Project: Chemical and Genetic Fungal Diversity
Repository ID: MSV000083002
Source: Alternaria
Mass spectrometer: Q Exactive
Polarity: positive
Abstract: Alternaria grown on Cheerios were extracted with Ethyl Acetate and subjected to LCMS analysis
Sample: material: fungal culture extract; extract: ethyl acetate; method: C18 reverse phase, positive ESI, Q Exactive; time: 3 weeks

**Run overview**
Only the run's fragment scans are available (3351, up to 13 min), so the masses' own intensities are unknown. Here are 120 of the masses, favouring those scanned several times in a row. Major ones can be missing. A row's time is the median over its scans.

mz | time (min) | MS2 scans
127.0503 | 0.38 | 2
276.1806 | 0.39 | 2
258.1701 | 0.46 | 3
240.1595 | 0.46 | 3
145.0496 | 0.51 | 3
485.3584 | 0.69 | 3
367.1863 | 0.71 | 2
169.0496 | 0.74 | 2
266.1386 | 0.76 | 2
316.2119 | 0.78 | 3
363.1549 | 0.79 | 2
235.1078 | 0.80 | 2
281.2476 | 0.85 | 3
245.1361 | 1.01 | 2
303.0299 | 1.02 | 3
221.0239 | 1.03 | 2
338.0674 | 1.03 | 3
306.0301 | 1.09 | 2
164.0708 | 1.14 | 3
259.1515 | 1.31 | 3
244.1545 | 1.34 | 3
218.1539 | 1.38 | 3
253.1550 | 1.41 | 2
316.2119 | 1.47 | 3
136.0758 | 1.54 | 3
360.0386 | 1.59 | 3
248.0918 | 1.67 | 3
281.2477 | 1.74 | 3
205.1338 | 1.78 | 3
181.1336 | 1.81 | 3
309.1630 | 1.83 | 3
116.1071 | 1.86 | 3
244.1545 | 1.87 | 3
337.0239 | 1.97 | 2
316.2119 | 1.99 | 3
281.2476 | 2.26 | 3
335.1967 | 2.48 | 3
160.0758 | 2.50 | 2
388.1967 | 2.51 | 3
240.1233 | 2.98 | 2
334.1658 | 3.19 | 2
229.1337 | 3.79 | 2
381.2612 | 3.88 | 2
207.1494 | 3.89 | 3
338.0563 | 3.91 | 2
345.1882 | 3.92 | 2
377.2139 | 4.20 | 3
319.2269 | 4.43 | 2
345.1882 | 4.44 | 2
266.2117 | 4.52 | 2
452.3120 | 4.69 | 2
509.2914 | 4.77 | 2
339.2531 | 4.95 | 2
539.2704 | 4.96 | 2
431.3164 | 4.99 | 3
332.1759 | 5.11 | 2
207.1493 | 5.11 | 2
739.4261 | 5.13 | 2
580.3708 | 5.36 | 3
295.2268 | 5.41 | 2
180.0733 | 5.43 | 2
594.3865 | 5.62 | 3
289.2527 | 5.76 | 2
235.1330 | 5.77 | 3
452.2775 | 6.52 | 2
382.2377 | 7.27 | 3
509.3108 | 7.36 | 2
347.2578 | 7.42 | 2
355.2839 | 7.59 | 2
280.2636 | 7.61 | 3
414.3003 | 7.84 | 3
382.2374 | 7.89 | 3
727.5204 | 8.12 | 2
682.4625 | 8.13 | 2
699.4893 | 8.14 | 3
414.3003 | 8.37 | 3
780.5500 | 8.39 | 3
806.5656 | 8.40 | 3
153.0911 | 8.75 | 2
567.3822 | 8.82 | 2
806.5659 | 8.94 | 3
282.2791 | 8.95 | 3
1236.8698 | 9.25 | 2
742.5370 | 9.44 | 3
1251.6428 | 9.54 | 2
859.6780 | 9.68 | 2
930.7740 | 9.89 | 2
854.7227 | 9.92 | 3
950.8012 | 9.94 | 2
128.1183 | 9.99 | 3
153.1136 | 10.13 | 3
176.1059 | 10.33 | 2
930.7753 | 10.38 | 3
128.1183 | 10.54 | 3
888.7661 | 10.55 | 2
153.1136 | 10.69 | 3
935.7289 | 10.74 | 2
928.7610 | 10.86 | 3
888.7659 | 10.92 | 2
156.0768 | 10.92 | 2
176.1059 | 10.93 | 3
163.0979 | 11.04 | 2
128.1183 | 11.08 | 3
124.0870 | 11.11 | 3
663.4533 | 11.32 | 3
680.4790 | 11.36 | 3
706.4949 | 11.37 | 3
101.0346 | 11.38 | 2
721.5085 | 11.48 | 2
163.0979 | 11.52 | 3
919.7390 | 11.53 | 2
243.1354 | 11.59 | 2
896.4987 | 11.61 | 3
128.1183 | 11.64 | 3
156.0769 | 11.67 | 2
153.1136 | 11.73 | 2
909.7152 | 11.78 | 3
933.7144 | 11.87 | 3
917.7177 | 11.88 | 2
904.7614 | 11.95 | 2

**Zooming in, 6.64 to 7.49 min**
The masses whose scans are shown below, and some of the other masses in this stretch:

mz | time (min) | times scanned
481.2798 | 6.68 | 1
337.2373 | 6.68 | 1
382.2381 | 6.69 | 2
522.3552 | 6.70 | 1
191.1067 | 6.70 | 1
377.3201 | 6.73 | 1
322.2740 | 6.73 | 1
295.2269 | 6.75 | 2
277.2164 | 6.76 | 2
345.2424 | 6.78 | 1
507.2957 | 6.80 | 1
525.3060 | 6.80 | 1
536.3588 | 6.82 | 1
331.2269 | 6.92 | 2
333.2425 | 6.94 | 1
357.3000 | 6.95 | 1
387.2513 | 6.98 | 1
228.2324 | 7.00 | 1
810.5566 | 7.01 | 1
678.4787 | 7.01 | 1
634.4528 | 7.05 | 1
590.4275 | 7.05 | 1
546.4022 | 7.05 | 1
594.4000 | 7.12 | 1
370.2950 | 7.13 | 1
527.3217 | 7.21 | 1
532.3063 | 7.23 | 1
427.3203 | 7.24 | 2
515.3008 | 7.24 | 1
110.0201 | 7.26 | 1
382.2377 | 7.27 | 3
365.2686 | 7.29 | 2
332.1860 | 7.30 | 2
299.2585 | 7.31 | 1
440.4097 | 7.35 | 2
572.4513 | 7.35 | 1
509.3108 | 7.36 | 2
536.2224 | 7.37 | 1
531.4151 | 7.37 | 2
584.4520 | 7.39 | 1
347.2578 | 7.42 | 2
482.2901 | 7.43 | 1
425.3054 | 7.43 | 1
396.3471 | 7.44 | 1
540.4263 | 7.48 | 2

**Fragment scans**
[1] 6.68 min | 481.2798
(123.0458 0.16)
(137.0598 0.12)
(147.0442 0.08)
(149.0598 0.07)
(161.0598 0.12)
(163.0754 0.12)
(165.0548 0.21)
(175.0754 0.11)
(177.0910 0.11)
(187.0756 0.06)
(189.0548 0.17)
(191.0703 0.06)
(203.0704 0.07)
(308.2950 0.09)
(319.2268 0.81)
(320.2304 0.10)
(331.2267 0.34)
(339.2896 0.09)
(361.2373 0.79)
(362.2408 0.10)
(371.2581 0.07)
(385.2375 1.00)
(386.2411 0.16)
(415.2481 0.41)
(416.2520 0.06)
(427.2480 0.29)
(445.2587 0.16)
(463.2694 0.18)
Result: Composition C26H41O8+; not identified further. (p = 0.97).
Annotated peaks: 137.0598 = C8H9O2+ | 147.0442 = C9H7O2+ | 149.0598 = C9H9O2+ | 161.0598 = C10H9O2+ | 163.0754 = C10H11O2+ | 165.0548 = C9H9O3+ | 175.0754 = C11H11O2+ | 177.0910 = C11H13O2+ | 187.0756 = C12H11O2+ | 189.0548 = C11H9O3+ | 191.0703 = C11H11O3+ | 203.0704 = C12H11O3+ | 319.2268 = C20H31O3+ | 331.2267 = C21H31O3+ | 361.2373 = C22H33O4+ | 371.2581 = C24H35O3+ | 385.2375 = C24H33O4+ | 415.2481 = C25H35O5+ | 427.2480 = C26H35O5+ (3 H2O lost) | 445.2587 = C26H37O6+ (2 H2O lost) | 463.2694 = C26H39O7+ (H2O lost)

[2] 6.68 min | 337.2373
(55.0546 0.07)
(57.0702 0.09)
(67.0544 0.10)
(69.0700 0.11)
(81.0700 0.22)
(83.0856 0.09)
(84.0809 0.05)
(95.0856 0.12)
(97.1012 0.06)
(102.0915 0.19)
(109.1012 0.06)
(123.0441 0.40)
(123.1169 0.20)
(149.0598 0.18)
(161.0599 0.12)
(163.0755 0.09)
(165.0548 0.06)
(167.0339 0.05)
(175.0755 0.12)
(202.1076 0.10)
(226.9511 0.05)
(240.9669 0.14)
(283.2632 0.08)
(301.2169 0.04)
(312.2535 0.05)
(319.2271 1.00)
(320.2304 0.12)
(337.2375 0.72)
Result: Composition C20H33O4+; not identified further. (p = 0.92).
Annotated peaks: 55.0546 = C4H7+ | 57.0702 = C4H9+ | 67.0544 = C5H7+ | 69.0700 = C5H9+ | 81.0700 = C6H9+ | 83.0856 = C6H11+ | 95.0856 = C7H11+ | 97.1012 = C7H13+ | 109.1012 = C8H13+ | 123.0441 = C7H7O2+ | 123.1169 = C9H15+ | 149.0598 = C9H9O2+ | 161.0599 = C10H9O2+ | 163.0755 = C10H11O2+ | 165.0548 = C9H9O3+ | 167.0339 = C8H7O4+ | 175.0755 = C11H11O2+ | 301.2169 = C20H29O2+ (2 H2O lost) | 319.2271 = C20H31O3+ (H2O lost) | 337.2375 = C20H33O4+ (precursor)

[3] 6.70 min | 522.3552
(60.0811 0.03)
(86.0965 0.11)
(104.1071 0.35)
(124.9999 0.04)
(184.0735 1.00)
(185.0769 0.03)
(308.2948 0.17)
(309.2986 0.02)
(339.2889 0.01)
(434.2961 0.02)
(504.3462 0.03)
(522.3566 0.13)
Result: Lipid: LPC 18:1 (C26H52NO7P, [M+H]+). Double-bond position and branching are not determined.
Annotated peaks: 86.0965 = C5H12N+ | 104.1071 = C5H14NO+ | 124.9999 = C2H6O4P+ | 184.0735 = C5H15NO4P+ | 308.2948 = C20H38NO+ | 522.3566 = C26H53NO7P+ (precursor)

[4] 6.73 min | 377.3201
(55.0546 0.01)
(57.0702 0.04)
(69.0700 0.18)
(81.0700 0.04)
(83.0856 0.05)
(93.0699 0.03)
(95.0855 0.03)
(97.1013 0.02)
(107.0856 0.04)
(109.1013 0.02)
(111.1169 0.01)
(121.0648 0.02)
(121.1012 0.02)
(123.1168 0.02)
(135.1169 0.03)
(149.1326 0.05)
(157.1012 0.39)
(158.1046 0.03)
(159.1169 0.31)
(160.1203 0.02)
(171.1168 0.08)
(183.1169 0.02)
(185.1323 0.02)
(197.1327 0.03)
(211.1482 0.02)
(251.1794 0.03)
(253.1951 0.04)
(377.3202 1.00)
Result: Composition C28H41+; not identified further. (p = 0.99).
Annotated peaks: 57.0702 = C4H9+ | 69.0700 = C5H9+ | 81.0700 = C6H9+ | 83.0856 = C6H11+ | 93.0699 = C7H9+ | 95.0855 = C7H11+ | 97.1013 = C7H13+ | 107.0856 = C8H11+ | 109.1013 = C8H13+ | 121.1012 = C9H13+ | 123.1168 = C9H15+ | 135.1169 = C10H15+ | 149.1326 = C11H17+ | 157.1012 = C12H13+ | 159.1169 = C12H15+ | 171.1168 = C13H15+ | 183.1169 = C14H15+ | 185.1323 = C14H17+ | 197.1327 = C15H17+ | 211.1482 = C16H19+ | 251.1794 = C19H23+ | 253.1951 = C19H25+ | 377.3202 = C28H41+ (precursor)
Structure candidates for C28H44O2 [M+H-2H2O]+, most likely first: CC1=C(C=CC2=CCCC3(C)C2CCC3C(C)C=CC(C)C(C)C)CC(O)CC1O: 6% | CC(C)C(C)C=CC(C)C1CCC2C3=C(CCC21C)C1(C)CCC(O)CC1(O)C=C3 (in silico): 5% | none of these: 89%

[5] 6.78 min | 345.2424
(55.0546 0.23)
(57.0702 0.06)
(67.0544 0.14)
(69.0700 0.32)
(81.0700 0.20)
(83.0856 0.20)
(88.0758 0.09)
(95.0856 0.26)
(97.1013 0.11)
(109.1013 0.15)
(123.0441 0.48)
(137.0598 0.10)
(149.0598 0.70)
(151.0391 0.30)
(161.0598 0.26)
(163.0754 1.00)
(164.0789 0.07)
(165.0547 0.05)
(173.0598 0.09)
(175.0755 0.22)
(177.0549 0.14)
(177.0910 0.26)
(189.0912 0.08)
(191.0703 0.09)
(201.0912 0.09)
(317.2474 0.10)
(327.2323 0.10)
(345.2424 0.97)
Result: Tentative composition C22H33O3+. (p = 0.76).
Annotated peaks: 55.0546 = C4H7+ | 57.0702 = C4H9+ | 67.0544 = C5H7+ | 69.0700 = C5H9+ | 81.0700 = C6H9+ | 83.0856 = C6H11+ | 95.0856 = C7H11+ | 97.1013 = C7H13+ | 109.1013 = C8H13+ | 123.0441 = C7H7O2+ | 137.0598 = C8H9O2+ | 149.0598 = C9H9O2+ | 151.0391 = C8H7O3+ | 161.0598 = C10H9O2+ | 163.0754 = C10H11O2+ | 165.0547 = C9H9O3+ | 173.0598 = C11H9O2+ | 175.0755 = C11H11O2+ | 177.0549 = C10H9O3+ | 177.0910 = C11H13O2+ | 189.0912 = C12H13O2+ | 191.0703 = C11H11O3+ | 201.0912 = C13H13O2+ | 317.2474 = C21H33O2+ (CO lost) | 327.2323 = C22H31O2+ (H2O lost) | 345.2424 = C22H33O3+ (precursor)

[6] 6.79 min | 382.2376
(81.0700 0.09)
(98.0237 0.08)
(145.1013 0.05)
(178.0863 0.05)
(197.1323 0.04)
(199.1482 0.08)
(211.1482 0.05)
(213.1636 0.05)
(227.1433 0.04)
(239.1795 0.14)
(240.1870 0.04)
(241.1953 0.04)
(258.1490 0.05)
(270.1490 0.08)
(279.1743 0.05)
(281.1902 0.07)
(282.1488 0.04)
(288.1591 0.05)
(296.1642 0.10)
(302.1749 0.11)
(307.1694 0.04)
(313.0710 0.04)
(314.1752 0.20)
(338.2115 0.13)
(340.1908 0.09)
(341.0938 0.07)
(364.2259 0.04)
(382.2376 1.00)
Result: Composition C24H32NO3+; not identified further. (p = 1.00).
Annotated peaks: 81.0700 = C6H9+ | 98.0237 = C4H4NO2+ | 145.1013 = C11H13+ | 178.0863 = C10H12NO2+ | 197.1323 = C15H17+ | 199.1482 = C15H19+ | 211.1482 = C16H19+ | 213.1636 = C16H21+ | 227.1433 = C16H19O+ | 239.1795 = C18H23+ | 240.1870 = C18H24+• | 241.1953 = C18H25+ | 258.1490 = C16H20NO2+ | 270.1490 = C17H20NO2+ | 279.1743 = C20H23O+ | 281.1902 = C20H25O+ | 282.1488 = C18H20NO2+ | 288.1591 = C17H22NO3+ (C7H10 lost) | 296.1642 = C19H22NO2+ (C5H10O lost) | 302.1749 = C18H24NO3+ (C6H8 lost) | 307.1694 = C21H23O2+ (C3H9NO lost) | 314.1752 = C19H24NO3+ (C5H8 lost) | 338.2115 = C22H28NO2+ (C2H4O lost) | 340.1908 = C21H26NO3+ (C3H6 lost) | 382.2376 = C24H32NO3+ (precursor)

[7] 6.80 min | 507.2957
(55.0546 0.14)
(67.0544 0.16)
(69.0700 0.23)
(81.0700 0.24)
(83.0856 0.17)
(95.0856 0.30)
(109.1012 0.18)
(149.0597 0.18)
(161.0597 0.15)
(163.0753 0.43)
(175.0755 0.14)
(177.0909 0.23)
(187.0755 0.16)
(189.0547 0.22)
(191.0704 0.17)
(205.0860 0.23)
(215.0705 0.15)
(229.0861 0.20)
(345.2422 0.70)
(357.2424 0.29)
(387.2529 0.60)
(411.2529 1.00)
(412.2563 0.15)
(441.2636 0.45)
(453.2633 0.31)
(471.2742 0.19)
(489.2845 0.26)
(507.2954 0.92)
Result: Composition C28H43O8+; not identified further. (p = 0.98).
Annotated peaks: 55.0546 = C4H7+ | 67.0544 = C5H7+ | 69.0700 = C5H9+ | 81.0700 = C6H9+ | 83.0856 = C6H11+ | 95.0856 = C7H11+ | 109.1012 = C8H13+ | 149.0597 = C9H9O2+ | 161.0597 = C10H9O2+ | 163.0753 = C10H11O2+ | 175.0755 = C11H11O2+ | 177.0909 = C11H13O2+ | 187.0755 = C12H11O2+ | 189.0547 = C11H9O3+ | 191.0704 = C11H11O3+ | 205.0860 = C12H13O3+ | 215.0705 = C13H11O3+ | 229.0861 = C14H13O3+ | 345.2422 = C22H33O3+ | 357.2424 = C23H33O3+ | 387.2529 = C24H35O4+ | 411.2529 = C26H35O4+ | 441.2636 = C27H37O5+ | 453.2633 = C28H37O5+ (3 H2O lost) | 471.2742 = C28H39O6+ (2 H2O lost) | 489.2845 = C28H41O7+ (H2O lost) | 507.2954 = C28H43O8+ (precursor)

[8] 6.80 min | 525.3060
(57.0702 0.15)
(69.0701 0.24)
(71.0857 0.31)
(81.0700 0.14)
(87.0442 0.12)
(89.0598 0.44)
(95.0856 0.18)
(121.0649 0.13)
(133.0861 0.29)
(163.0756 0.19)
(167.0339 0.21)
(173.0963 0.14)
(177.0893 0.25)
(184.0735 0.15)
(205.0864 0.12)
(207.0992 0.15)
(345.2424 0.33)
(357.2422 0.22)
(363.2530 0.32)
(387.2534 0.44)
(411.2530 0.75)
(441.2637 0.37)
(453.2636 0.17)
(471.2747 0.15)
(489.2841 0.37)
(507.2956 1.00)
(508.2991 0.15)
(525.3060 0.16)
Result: Formula only (level 4): ion C28H45O9+; adduct uncertain.
Annotated peaks: 57.0702 = C4H9+ | 69.0701 = C5H9+ | 71.0857 = C5H11+ | 81.0700 = C6H9+ | 87.0442 = C4H7O2+ | 89.0598 = C4H9O2+ | 95.0856 = C7H11+ | 121.0649 = C8H9O+ | 133.0861 = C6H13O3+ | 163.0756 = C10H11O2+ | 167.0339 = C8H7O4+ | 173.0963 = C12H13O+ | 205.0864 = C12H13O3+ | 345.2424 = C22H33O3+ | 357.2422 = C23H33O3+ | 363.2530 = C22H35O4+ | 387.2534 = C24H35O4+ | 411.2530 = C26H35O4+ | 441.2637 = C27H37O5+ | 453.2636 = C28H37O5+ | 471.2747 = C28H39O6+ (3 H2O lost) | 489.2841 = C28H41O7+ (2 H2O lost) | 507.2956 = C28H43O8+ (H2O lost) | 525.3060 = C28H45O9+ (precursor)

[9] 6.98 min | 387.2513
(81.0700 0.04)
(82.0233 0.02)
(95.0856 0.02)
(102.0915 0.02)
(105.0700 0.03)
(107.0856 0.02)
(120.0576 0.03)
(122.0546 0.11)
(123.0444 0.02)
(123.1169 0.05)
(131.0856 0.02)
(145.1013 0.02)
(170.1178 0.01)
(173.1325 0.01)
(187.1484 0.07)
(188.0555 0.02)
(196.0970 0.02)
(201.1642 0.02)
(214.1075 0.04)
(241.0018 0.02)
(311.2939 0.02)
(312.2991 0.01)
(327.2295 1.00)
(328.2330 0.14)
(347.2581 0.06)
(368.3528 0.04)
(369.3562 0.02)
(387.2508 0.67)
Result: Ion C22H36NaO4+, likely [M+Na]+ of C22H36O4; structure open. (p = 0.73). Likely class: Prenol lipids.
Annotated peaks: 123.1169 = C9H15+ | 187.1484 = C14H19+ | 327.2295 = C20H32NaO2+ (C2H4O2 lost) | 347.2581 = C22H35O3+ (HNaO lost) | 387.2508 = C22H36NaO4+ (precursor)

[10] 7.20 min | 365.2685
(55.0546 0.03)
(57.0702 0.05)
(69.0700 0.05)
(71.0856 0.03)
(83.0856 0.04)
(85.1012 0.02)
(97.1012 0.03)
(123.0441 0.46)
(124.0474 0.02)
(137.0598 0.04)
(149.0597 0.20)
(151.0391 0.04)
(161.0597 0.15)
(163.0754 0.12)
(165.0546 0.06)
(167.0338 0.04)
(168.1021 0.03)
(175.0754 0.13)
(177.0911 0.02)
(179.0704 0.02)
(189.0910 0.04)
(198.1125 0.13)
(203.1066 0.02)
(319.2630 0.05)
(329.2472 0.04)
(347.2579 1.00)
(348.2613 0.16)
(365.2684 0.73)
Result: Composition C22H37O4+; not identified further. (p = 1.00). Likely class: Benzene and substituted derivatives.
Annotated peaks: 57.0702 = C4H9+ | 69.0700 = C5H9+ | 123.0441 = C7H7O2+ | 149.0597 = C9H9O2+ | 161.0597 = C10H9O2+ | 163.0754 = C10H11O2+ | 165.0546 = C9H9O3+ | 167.0338 = C8H7O4+ | 175.0754 = C11H11O2+ | 319.2630 = C21H35O2+ (CH2O2 lost) | 329.2472 = C22H33O2+ (2 H2O lost) | 347.2579 = C22H35O3+ (H2O lost) | 365.2684 = C22H37O4+ (precursor)

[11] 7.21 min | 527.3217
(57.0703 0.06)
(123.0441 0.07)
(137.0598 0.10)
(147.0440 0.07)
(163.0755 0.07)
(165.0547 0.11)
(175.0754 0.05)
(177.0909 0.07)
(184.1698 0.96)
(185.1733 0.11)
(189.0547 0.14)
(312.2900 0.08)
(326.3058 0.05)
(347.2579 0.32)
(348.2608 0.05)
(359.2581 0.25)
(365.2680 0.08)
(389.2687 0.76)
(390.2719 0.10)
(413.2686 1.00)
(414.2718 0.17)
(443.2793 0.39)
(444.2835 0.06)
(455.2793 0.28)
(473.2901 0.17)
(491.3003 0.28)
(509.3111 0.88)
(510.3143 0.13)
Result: Ion C28H47O9+, likely [M+H]+ of C28H46O9; structure open. (p = 0.99).
Annotated peaks: 57.0703 = C4H9+ | 123.0441 = C7H7O2+ | 137.0598 = C8H9O2+ | 147.0440 = C9H7O2+ | 163.0755 = C10H11O2+ | 165.0547 = C9H9O3+ | 175.0754 = C11H11O2+ | 177.0909 = C11H13O2+ | 189.0547 = C11H9O3+ | 347.2579 = C22H35O3+ | 359.2581 = C23H35O3+ | 365.2680 = C22H37O4+ | 389.2687 = C24H37O4+ | 413.2686 = C26H37O4+ | 443.2793 = C27H39O5+ | 455.2793 = C28H39O5+ | 473.2901 = C28H41O6+ (3 H2O lost) | 491.3003 = C28H43O7+ (2 H2O lost) | 509.3111 = C28H45O8+ (H2O lost)

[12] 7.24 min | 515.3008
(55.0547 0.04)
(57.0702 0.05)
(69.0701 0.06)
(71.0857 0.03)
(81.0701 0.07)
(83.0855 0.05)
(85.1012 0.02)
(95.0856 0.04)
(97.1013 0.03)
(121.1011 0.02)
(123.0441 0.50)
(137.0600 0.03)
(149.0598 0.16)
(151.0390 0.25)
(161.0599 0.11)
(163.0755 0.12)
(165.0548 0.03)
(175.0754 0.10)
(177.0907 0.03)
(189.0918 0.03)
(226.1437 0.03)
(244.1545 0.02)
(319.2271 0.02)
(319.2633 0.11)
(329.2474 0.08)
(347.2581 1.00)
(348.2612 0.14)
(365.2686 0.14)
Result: [M+H]+ of C30H42O7; a weak lead is CCCCCCCCCCCCCCCc1cc(O)cc(O)c1C(=O)Oc1cc(C)c(C(=O)O)c(O)c1 or something close to it. (p = 0.64).
Annotated peaks: 57.0702 = C4H9+ | 69.0701 = C5H9+ | 81.0701 = C6H9+ | 83.0855 = C6H11+ | 123.0441 = C7H7O2+ | 149.0598 = C9H9O2+ | 151.0390 = C8H7O3+ | 161.0599 = C10H9O2+ | 163.0755 = C10H11O2+ | 175.0754 = C11H11O2+ | 319.2633 = C21H35O2+ | 329.2474 = C22H33O2+ | 347.2581 = C22H35O3+ | 365.2686 = C22H37O4+

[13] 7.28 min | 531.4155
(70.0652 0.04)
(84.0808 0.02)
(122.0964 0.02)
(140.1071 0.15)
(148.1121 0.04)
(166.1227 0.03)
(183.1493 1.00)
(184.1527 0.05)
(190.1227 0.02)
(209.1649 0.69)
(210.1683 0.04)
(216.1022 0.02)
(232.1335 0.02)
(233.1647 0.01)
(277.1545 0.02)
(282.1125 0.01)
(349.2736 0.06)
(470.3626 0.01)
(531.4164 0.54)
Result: Tentative composition C32H55N2O4+. (p = 0.51).
Annotated peaks: 140.1071 = C8H14NO+ | 183.1493 = C10H19N2O+ | 209.1649 = C12H21N2O+ | 349.2736 = C22H37O3+ | 531.4164 = C32H55N2O4+ (precursor)

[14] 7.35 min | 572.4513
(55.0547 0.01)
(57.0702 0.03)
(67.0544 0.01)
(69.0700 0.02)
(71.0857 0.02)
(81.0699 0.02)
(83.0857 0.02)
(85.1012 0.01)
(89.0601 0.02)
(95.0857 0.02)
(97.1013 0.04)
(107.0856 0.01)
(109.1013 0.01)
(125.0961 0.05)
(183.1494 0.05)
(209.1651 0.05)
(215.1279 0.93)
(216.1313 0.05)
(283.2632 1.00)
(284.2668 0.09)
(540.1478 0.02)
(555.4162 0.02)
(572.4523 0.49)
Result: Tentative composition C32H62NO7+. (p = 0.67).
Annotated peaks: 97.1013 = C7H13+ | 125.0961 = C8H13O+ | 215.1279 = C11H19O4+ | 283.2632 = C18H35O2+ | 572.4523 = C32H62NO7+ (precursor)
Structure candidates for C32H62NO7 [M]+, most likely first: CCCCCCCCCCCCCCCC(=O)OCC[N+](C)(CCO)CCOC(=O)CCCCCCCC(=O)O (in silico): 14% | none of these: 86%

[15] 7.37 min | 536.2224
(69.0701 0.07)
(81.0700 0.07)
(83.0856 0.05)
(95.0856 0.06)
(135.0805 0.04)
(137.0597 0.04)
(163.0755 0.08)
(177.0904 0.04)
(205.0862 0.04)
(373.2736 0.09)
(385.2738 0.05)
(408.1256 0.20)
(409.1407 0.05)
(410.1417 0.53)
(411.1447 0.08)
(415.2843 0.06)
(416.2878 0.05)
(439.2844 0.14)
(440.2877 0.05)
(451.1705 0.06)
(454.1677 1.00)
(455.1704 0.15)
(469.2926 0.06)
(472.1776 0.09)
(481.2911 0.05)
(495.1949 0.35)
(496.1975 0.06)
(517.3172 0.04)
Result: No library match. No formula scored well. By mass alone: 95.0856 C7H11+, 81.0700 C6H9+, 69.0701 C5H9+.

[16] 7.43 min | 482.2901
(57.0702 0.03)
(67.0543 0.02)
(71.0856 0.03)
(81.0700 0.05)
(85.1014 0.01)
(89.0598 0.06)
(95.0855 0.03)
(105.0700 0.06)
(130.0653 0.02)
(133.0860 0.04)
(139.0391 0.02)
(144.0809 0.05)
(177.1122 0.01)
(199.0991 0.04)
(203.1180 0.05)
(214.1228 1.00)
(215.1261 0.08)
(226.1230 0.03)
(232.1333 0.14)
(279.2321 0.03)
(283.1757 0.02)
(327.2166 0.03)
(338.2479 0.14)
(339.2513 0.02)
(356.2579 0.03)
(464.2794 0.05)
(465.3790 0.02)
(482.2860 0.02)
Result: Level 4: C29H40NO5+.
Annotated peaks: 81.0700 = C6H9+ | 105.0700 = C8H9+ | 144.0809 = C10H10N+ | 214.1228 = C14H16NO+ | 232.1333 = C14H18NO2+ | 338.2479 = C23H32NO+ | 464.2794 = C29H38NO4+ (H2O lost) | 482.2860 = C29H40NO5+ (precursor)

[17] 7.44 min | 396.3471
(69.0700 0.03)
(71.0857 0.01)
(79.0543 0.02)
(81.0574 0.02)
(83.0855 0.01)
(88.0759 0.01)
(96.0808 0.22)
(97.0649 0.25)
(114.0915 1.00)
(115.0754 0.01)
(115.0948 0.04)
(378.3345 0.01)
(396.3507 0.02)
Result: Probably FA 18:1 amide of aminocaproic acid, C24H45NO3, as [M+H]+. (p = 0.79).
Annotated peaks: 96.0808 = C6H10N+ | 97.0649 = C6H9O+ | 114.0915 = C6H12NO+ | 396.3507 = C24H46NO3+ (precursor)

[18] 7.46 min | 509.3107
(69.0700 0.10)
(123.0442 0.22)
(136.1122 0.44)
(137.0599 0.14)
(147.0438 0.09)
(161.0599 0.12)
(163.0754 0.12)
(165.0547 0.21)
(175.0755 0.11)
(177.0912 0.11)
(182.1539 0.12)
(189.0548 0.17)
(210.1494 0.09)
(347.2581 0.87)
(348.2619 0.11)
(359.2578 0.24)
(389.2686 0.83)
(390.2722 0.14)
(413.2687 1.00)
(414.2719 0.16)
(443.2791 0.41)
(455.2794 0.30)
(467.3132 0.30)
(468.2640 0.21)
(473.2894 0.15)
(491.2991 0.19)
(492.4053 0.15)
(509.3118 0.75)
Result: Composition C28H45O8+; not identified further. (p = 0.98).
Annotated peaks: 69.0700 = C5H9+ | 123.0442 = C7H7O2+ | 137.0599 = C8H9O2+ | 147.0438 = C9H7O2+ | 161.0599 = C10H9O2+ | 163.0754 = C10H11O2+ | 165.0547 = C9H9O3+ | 175.0755 = C11H11O2+ | 177.0912 = C11H13O2+ | 189.0548 = C11H9O3+ | 347.2581 = C22H35O3+ | 359.2578 = C23H35O3+ | 389.2686 = C24H37O4+ | 413.2687 = C26H37O4+ | 443.2791 = C27H39O5+ | 455.2794 = C28H39O5+ (3 H2O lost) | 473.2894 = C28H41O6+ (2 H2O lost) | 491.2991 = C28H43O7+ (H2O lost) | 509.3118 = C28H45O8+ (precursor)

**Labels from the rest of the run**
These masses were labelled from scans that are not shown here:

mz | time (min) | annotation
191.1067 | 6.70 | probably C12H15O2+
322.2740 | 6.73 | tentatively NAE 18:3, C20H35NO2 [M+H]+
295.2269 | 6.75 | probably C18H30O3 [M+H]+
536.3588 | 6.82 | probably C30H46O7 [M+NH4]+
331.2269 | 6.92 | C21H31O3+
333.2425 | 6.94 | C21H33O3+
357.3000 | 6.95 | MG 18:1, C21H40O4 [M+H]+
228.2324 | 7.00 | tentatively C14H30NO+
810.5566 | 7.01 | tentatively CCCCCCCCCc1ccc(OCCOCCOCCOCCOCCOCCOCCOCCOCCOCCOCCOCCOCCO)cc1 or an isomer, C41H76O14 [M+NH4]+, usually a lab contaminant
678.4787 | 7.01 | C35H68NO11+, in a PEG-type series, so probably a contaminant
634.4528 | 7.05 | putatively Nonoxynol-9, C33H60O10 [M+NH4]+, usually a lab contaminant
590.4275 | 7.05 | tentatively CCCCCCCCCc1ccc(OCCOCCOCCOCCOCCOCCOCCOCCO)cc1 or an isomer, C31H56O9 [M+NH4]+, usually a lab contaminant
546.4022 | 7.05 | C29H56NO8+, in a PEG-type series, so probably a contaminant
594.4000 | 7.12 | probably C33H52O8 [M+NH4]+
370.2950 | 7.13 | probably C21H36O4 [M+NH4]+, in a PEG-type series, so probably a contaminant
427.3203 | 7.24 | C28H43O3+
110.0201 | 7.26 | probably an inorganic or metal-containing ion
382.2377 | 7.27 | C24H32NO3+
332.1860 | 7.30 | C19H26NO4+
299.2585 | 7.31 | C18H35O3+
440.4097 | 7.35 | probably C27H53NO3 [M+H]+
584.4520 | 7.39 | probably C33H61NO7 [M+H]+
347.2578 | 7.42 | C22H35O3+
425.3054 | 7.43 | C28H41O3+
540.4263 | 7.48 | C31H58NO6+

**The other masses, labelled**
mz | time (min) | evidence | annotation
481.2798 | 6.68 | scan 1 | C26H41O8+
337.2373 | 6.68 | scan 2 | C20H33O4+
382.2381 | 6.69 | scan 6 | C24H32NO3+
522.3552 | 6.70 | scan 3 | LPC 18:1, C26H52NO7P [M+H]+
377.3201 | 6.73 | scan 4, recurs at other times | C28H41+ (perhaps background, or a peak's tail)
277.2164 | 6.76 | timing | probably [M+H-H2O]+ of the molecule that gives 295.2269 (C18H30O3)
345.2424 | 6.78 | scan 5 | tentatively C22H33O3+
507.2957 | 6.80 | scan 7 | C28H43O8+
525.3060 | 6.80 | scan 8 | C28H45O9+
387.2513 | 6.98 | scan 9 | probably C22H36O4 [M+Na]+
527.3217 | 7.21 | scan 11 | probably C28H46O9 [M+H]+
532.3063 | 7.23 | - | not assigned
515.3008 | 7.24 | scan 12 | tentatively CCCCCCCCCCCCCCCc1cc(O)cc(O)c1C(=O)Oc1cc(C)c(C(=O)O)c(O)c1 or an isomer, C30H42O7 [M+H]+
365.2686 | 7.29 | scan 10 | C22H37O4+
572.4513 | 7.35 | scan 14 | tentatively C32H62NO7+
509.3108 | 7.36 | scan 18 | C28H45O8+
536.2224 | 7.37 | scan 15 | not assigned
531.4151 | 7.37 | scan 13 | tentatively C32H55N2O4+
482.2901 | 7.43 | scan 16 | C29H40NO5+
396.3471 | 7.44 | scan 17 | likely FA 18:1 amide of aminocaproic acid, C24H45NO3 [M+H]+, usually a lab contaminant

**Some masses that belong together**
- At 6.75 min, 2 masses probably come from one molecule, C18H30O3: 295.2269 [M+H]+ and 277.2164 [M+H-H2O]+.